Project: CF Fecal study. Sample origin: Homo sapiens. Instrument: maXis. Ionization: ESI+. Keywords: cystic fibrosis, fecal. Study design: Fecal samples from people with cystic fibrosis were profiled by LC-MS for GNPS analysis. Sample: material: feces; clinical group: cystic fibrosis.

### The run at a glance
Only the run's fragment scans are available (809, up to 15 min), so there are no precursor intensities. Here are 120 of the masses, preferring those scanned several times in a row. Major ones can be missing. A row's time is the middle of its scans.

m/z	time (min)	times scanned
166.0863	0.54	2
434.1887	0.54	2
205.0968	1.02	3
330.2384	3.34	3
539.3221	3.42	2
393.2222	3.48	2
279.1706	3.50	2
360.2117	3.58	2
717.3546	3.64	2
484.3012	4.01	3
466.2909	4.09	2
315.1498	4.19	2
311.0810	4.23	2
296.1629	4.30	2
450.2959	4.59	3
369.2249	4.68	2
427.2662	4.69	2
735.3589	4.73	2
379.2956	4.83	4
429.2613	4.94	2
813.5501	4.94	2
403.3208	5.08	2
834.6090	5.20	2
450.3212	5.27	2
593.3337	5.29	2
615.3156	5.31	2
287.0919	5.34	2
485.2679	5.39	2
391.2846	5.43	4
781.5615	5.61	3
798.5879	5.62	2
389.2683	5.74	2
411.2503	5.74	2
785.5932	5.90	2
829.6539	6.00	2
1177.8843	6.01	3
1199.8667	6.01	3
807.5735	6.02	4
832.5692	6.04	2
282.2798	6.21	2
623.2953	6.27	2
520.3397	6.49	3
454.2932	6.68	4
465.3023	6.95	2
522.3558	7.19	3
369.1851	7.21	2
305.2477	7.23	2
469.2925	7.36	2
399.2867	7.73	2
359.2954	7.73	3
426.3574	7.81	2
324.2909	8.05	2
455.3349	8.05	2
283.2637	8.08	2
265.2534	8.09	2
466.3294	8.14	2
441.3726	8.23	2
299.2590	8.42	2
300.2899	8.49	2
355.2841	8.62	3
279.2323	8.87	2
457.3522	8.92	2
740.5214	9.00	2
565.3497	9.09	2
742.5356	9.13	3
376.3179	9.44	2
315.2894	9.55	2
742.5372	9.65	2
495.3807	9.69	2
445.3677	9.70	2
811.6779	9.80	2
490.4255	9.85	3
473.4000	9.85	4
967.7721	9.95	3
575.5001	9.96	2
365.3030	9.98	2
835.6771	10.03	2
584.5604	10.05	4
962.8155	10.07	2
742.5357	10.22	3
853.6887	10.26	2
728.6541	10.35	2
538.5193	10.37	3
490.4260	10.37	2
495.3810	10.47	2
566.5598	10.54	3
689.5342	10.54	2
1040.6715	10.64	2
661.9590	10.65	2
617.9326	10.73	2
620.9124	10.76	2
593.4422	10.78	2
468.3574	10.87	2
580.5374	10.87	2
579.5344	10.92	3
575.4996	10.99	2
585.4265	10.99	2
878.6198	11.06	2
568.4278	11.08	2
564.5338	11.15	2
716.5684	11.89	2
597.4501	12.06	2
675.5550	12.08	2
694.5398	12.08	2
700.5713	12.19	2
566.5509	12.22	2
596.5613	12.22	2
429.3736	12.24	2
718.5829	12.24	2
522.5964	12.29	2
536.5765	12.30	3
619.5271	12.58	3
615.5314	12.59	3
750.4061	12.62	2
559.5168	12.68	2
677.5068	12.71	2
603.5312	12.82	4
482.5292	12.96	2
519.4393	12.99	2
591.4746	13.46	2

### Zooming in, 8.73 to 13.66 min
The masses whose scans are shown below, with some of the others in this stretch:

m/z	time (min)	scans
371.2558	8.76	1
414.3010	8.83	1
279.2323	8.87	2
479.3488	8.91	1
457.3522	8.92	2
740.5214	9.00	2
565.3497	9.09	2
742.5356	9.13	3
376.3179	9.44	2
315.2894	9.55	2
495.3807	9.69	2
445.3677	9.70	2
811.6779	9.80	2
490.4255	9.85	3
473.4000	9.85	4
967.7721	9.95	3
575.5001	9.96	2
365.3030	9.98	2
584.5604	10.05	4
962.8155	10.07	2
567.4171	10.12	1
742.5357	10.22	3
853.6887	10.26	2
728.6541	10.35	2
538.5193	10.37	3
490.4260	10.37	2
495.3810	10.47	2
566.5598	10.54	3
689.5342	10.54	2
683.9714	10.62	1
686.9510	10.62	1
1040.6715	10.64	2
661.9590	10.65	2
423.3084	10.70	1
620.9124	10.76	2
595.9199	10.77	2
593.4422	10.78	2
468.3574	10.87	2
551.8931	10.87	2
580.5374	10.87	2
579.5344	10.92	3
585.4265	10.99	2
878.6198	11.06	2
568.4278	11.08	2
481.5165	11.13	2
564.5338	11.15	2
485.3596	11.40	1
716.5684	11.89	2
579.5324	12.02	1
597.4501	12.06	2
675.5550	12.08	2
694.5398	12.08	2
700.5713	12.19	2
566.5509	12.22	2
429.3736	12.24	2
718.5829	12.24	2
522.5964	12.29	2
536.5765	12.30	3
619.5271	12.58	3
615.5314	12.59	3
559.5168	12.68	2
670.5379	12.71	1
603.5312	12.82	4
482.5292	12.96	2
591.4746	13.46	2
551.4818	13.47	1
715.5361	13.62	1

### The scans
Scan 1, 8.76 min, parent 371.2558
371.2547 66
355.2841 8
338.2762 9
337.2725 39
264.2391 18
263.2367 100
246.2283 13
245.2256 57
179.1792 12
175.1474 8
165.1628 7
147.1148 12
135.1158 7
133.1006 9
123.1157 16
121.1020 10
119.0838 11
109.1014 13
Best ion formula, uncertain: C22H36NaO3+. Estimated probability 0.54.

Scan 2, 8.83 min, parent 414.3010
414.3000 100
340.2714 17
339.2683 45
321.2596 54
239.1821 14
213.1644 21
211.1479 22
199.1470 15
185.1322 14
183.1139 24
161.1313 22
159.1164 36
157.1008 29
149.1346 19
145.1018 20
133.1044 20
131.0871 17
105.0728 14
Precursor loses C2H5NO2 to 339.2683. The ion is C26H40NO3+. This scan alone may not settle the call.

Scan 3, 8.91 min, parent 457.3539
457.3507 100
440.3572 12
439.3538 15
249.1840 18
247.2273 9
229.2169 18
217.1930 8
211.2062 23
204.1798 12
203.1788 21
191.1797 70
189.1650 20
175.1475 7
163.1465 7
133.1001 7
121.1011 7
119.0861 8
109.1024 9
By mass alone: 121.1011 C9H13+, 119.0861 C9H11+. Ranked ion formulas (unconfirmed): C26H49O6+ 0.41.

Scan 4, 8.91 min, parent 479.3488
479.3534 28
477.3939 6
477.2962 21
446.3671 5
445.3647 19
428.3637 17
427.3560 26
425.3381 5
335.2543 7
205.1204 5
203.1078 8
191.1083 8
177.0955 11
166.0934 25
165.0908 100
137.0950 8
[M+Na]+ of C30H48O3; a weak lead is Oleanolic acid, CC1(C)CCC2(C(=O)O)CCC3(C)C(=CCC4C5(C)CCC(O)C(C)(C)C5CCC43C)C2C1 or something close to it. Estimated probability 0.60. Likely class: Prenol lipids. Another ion of the same compound would help confirm this.

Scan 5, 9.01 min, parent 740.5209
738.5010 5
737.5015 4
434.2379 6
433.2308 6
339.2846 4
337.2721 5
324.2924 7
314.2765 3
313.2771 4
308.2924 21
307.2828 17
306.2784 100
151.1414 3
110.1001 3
[M+H]+ of C41H74NO8P; a weak lead is LNAPE 18:2/N-18:2, CCCCCC=CCC=CCCCCCCCC(=O)NCCOP(=O)(O)OCC(O)COC(=O)CCCCCCCC=CCC=CCCCCC or something close to it. Estimated probability 0.59.

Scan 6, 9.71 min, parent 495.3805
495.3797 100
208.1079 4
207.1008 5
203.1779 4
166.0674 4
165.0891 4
The ion is C31H52NaO3+. Another ion of the same compound would help confirm this.

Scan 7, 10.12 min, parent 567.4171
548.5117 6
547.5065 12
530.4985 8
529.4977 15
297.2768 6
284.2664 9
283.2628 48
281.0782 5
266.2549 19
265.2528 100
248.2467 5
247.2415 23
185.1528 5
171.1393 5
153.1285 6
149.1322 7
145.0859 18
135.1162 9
By mass alone: 149.1322 C11H17+, 145.0859 C7H13O3+, 135.1162 C10H15+. Ranked ion formulas (unconfirmed): C35H55N2O4+ 0.17.

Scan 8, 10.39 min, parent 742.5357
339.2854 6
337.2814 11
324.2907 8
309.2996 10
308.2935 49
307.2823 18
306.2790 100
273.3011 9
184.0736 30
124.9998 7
Best ion formula, uncertain: C41H77NO8P+. Estimated probability 0.68. Likely class: Glycerophospholipids.

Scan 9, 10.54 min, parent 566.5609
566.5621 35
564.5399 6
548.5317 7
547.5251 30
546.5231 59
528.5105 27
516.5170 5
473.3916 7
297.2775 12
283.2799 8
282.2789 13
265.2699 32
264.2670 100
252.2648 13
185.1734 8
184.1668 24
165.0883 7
Best ion formula, uncertain: C35H72N3O2+. This scan alone may not settle the call. Some main peaks are unassigned, so the spectrum may be mixed.

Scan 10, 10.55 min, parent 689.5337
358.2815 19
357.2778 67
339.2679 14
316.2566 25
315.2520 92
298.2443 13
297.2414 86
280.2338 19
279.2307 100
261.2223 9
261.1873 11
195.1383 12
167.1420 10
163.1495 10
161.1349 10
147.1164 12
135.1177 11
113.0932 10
Best ion formula, uncertain: C42H73O7+. This scan alone may not settle the call. Estimated probability 0.67.

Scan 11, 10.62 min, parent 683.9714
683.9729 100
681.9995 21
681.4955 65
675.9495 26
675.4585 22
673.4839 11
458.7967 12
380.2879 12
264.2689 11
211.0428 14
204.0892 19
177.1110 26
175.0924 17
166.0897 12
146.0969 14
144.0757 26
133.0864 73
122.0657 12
By mass alone: 146.0969 C10H12N+, 133.0864 C6H13O3+. Possible markers: 133.0864 (polyethylene glycol unit).

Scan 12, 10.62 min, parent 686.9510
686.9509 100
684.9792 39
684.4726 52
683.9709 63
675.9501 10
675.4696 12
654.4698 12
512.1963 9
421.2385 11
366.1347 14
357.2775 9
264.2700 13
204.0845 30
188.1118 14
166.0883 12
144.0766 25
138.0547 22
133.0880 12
By mass alone: 144.0766 C5H10N3O2+, 138.0547 C7H8NO2+.

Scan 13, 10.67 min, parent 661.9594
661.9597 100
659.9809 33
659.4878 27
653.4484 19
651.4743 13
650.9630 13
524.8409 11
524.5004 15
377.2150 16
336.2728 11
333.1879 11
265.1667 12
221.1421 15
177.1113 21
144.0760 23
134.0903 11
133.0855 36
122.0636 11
By mass alone: 144.0760 C5H10N3O2+.

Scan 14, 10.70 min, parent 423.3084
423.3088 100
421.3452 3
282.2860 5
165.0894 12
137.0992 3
Best ion formula, uncertain: C23H44NaO5+.

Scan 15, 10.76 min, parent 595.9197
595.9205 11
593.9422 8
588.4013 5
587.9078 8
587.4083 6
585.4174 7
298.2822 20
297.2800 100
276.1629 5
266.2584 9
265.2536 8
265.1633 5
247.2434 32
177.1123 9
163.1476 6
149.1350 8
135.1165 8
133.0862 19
By mass alone: 163.1476 C12H19+, 135.1165 C10H15+, 133.0862 C6H13O3+. Possible markers: 133.0862 (polyethylene glycol unit).

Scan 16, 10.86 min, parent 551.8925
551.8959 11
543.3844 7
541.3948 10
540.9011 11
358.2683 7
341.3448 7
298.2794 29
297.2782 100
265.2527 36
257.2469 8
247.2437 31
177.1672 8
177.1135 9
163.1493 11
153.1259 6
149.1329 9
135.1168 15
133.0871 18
By mass alone: 149.1329 C11H17+, 135.1168 C10H15+.

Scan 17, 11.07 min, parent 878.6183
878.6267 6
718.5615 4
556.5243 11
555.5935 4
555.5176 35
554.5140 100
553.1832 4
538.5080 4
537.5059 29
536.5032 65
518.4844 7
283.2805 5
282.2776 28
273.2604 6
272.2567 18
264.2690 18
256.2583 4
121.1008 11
Precursor loses C12H20O10 to 554.5140. A weak lead: Hex2Cer 34:1;O3, C46H87NO14, [M+H]+. Estimated probability 0.74.

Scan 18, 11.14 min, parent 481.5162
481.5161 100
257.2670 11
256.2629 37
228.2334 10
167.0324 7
[M+H]+ of C32H65NO; a weak lead is N-hexadecylhexadecanamide, CCCCCCCCCCCCCCCCNC(=O)CCCCCCCCCCCCCCC or something close to it. Estimated probability 0.60. Likely class: Fatty Acyls. What was isolated is the M+1 isotope of that ion.

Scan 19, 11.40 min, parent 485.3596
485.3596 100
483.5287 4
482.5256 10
The ion is C29H50NaO4+. Another ion of the same compound would help confirm this.

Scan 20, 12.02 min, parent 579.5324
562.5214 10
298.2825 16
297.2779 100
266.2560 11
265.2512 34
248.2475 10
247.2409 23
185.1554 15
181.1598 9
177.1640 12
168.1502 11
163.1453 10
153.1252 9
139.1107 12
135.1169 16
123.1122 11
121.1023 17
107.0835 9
By mass alone: 135.1169 C10H15+.

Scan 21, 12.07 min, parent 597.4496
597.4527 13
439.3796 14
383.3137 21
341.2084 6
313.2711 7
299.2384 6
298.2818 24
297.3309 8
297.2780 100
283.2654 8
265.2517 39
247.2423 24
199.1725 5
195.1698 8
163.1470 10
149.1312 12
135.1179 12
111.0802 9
By mass alone: 111.0802 C7H11O+.

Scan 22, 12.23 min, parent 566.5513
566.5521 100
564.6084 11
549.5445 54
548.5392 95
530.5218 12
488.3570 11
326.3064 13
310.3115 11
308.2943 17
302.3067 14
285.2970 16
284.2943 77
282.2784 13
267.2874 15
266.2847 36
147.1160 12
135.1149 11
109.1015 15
Precursor loses H2O to 548.5392. A weak lead: Cer 36:1;O2, C36H71NO3, [M+H]+. Estimated probability 0.54.

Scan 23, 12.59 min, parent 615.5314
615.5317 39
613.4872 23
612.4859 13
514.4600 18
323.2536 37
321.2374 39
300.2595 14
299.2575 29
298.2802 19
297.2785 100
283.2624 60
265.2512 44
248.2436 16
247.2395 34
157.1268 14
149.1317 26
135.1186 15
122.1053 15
By mass alone: 149.1317 C11H17+.

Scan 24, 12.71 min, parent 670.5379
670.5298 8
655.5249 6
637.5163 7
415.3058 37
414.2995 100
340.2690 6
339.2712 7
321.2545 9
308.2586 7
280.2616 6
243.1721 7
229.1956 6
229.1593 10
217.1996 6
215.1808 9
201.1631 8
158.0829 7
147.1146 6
[M+H-H2O]+ of C42H73NO6; a weak lead is CCCCCCCCCCCCCCCC(=O)OC1CCC2(C)C(CCC3C2CC(O)C2(C)C(C(C)CCC(=O)NCC(=O)O)CCC32)C1 or something close to it. Estimated probability 0.52.

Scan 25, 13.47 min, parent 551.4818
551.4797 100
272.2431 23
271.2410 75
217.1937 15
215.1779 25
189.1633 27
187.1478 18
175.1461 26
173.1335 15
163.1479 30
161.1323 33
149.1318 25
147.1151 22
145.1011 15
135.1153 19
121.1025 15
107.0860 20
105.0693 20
By mass alone: 163.1479 C12H19+, 161.1323 C12H17+, 149.1318 C11H17+, 107.0860 C8H11+, 105.0693 C8H9+.

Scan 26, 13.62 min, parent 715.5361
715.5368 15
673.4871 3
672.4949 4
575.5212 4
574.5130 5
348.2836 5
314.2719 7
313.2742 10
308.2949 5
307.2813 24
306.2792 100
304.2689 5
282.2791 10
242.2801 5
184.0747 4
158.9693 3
Probably PE-Cer 35:0;O3, C37H77N2O7P, as [M+Na]+. Another ion of the same compound would help confirm this. Estimated probability 0.84.

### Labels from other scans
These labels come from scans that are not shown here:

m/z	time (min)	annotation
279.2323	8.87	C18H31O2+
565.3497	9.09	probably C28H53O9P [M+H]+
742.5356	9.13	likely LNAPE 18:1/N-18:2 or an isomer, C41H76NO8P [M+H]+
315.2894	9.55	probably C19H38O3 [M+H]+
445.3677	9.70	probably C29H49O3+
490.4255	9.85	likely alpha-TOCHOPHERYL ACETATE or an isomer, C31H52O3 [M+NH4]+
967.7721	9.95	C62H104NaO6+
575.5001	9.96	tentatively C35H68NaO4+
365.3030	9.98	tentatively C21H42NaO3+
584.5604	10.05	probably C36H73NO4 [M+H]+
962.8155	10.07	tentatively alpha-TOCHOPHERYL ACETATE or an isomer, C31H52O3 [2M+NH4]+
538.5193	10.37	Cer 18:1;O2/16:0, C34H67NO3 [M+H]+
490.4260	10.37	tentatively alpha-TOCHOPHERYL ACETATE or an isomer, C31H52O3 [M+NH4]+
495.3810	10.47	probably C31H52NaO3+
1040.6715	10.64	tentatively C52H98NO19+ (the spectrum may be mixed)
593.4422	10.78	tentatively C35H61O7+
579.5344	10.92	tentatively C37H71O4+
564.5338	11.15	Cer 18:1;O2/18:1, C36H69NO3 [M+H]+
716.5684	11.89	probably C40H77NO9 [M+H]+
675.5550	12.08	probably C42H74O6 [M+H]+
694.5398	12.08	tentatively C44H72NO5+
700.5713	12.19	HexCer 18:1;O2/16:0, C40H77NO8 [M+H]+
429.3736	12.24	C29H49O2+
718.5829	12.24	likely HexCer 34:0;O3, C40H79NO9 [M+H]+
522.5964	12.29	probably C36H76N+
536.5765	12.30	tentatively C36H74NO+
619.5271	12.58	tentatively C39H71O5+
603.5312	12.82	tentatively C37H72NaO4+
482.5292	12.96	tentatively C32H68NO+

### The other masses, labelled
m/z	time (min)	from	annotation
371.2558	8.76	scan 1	tentatively C22H36NaO3+
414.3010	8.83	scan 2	probably C26H40NO3+
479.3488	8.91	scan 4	tentatively Oleanolic acid or an isomer, C30H48O3 [M+Na]+
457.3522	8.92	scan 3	not assigned
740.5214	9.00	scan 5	tentatively LNAPE 18:2/N-18:2 or an isomer, C41H74NO8P [M+H]+
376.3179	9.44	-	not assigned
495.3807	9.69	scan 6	probably C31H52NaO3+
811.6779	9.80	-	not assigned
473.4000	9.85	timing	probably [M+H]+ of the molecule that gives 490.4255 (likely alpha-TOCHOPHERYL ACETATE or an isomer)
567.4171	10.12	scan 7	not assigned
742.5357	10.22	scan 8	tentatively C41H77NO8P+
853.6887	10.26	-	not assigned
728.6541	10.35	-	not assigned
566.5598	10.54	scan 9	tentatively C35H72N3O2+ (the spectrum may be mixed)
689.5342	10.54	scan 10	tentatively C42H73O7+
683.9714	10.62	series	likely a PEG-type polymer or detergent, one of a series 44.026 Da apart in neutral mass
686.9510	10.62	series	likely a PEG-type polymer or detergent, one of a series 44.026 Da apart in neutral mass
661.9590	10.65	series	likely a PEG-type polymer or detergent, one of a series 44.026 Da apart in neutral mass
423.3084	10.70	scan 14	tentatively C23H44NaO5+
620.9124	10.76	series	likely a PEG-type polymer or detergent, one of a series 44.026 Da apart in neutral mass
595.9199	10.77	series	likely a PEG-type polymer or detergent, one of a series 44.026 Da apart in neutral mass
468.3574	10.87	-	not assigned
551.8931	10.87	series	likely a PEG-type polymer or detergent, one of a series 44.026 Da apart in neutral mass
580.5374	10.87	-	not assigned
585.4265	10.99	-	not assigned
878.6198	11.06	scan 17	tentatively Hex2Cer 34:1;O3, C46H87NO14 [M+H]+
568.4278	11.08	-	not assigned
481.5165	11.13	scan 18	perhaps an isotope peak of C32H66NO+
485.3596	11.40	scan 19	probably C29H50NaO4+
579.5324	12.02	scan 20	not assigned
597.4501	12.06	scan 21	not assigned
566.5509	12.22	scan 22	tentatively Cer 36:1;O2, C36H71NO3 [M+H]+
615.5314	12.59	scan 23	not assigned
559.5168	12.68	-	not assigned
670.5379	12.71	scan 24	tentatively CCCCCCCCCCCCCCCC(=O)OC1CCC2(C)C(CCC3C2CC(O)C2(C)C(C(C)CCC(=O)NCC(=O)O)CCC32)C1 or an isomer, C42H73NO6 [M+H-H2O]+
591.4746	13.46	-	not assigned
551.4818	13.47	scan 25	not assigned
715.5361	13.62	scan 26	likely PE-Cer 35:0;O3, C37H77N2O7P [M+Na]+

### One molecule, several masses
- At 9.85 min, 2 masses probably come from one molecule, likely alpha-TOCHOPHERYL ACETATE or an isomer (C31H52O3): 490.4255 [M+NH4]+ and 473.4000 [M+H]+.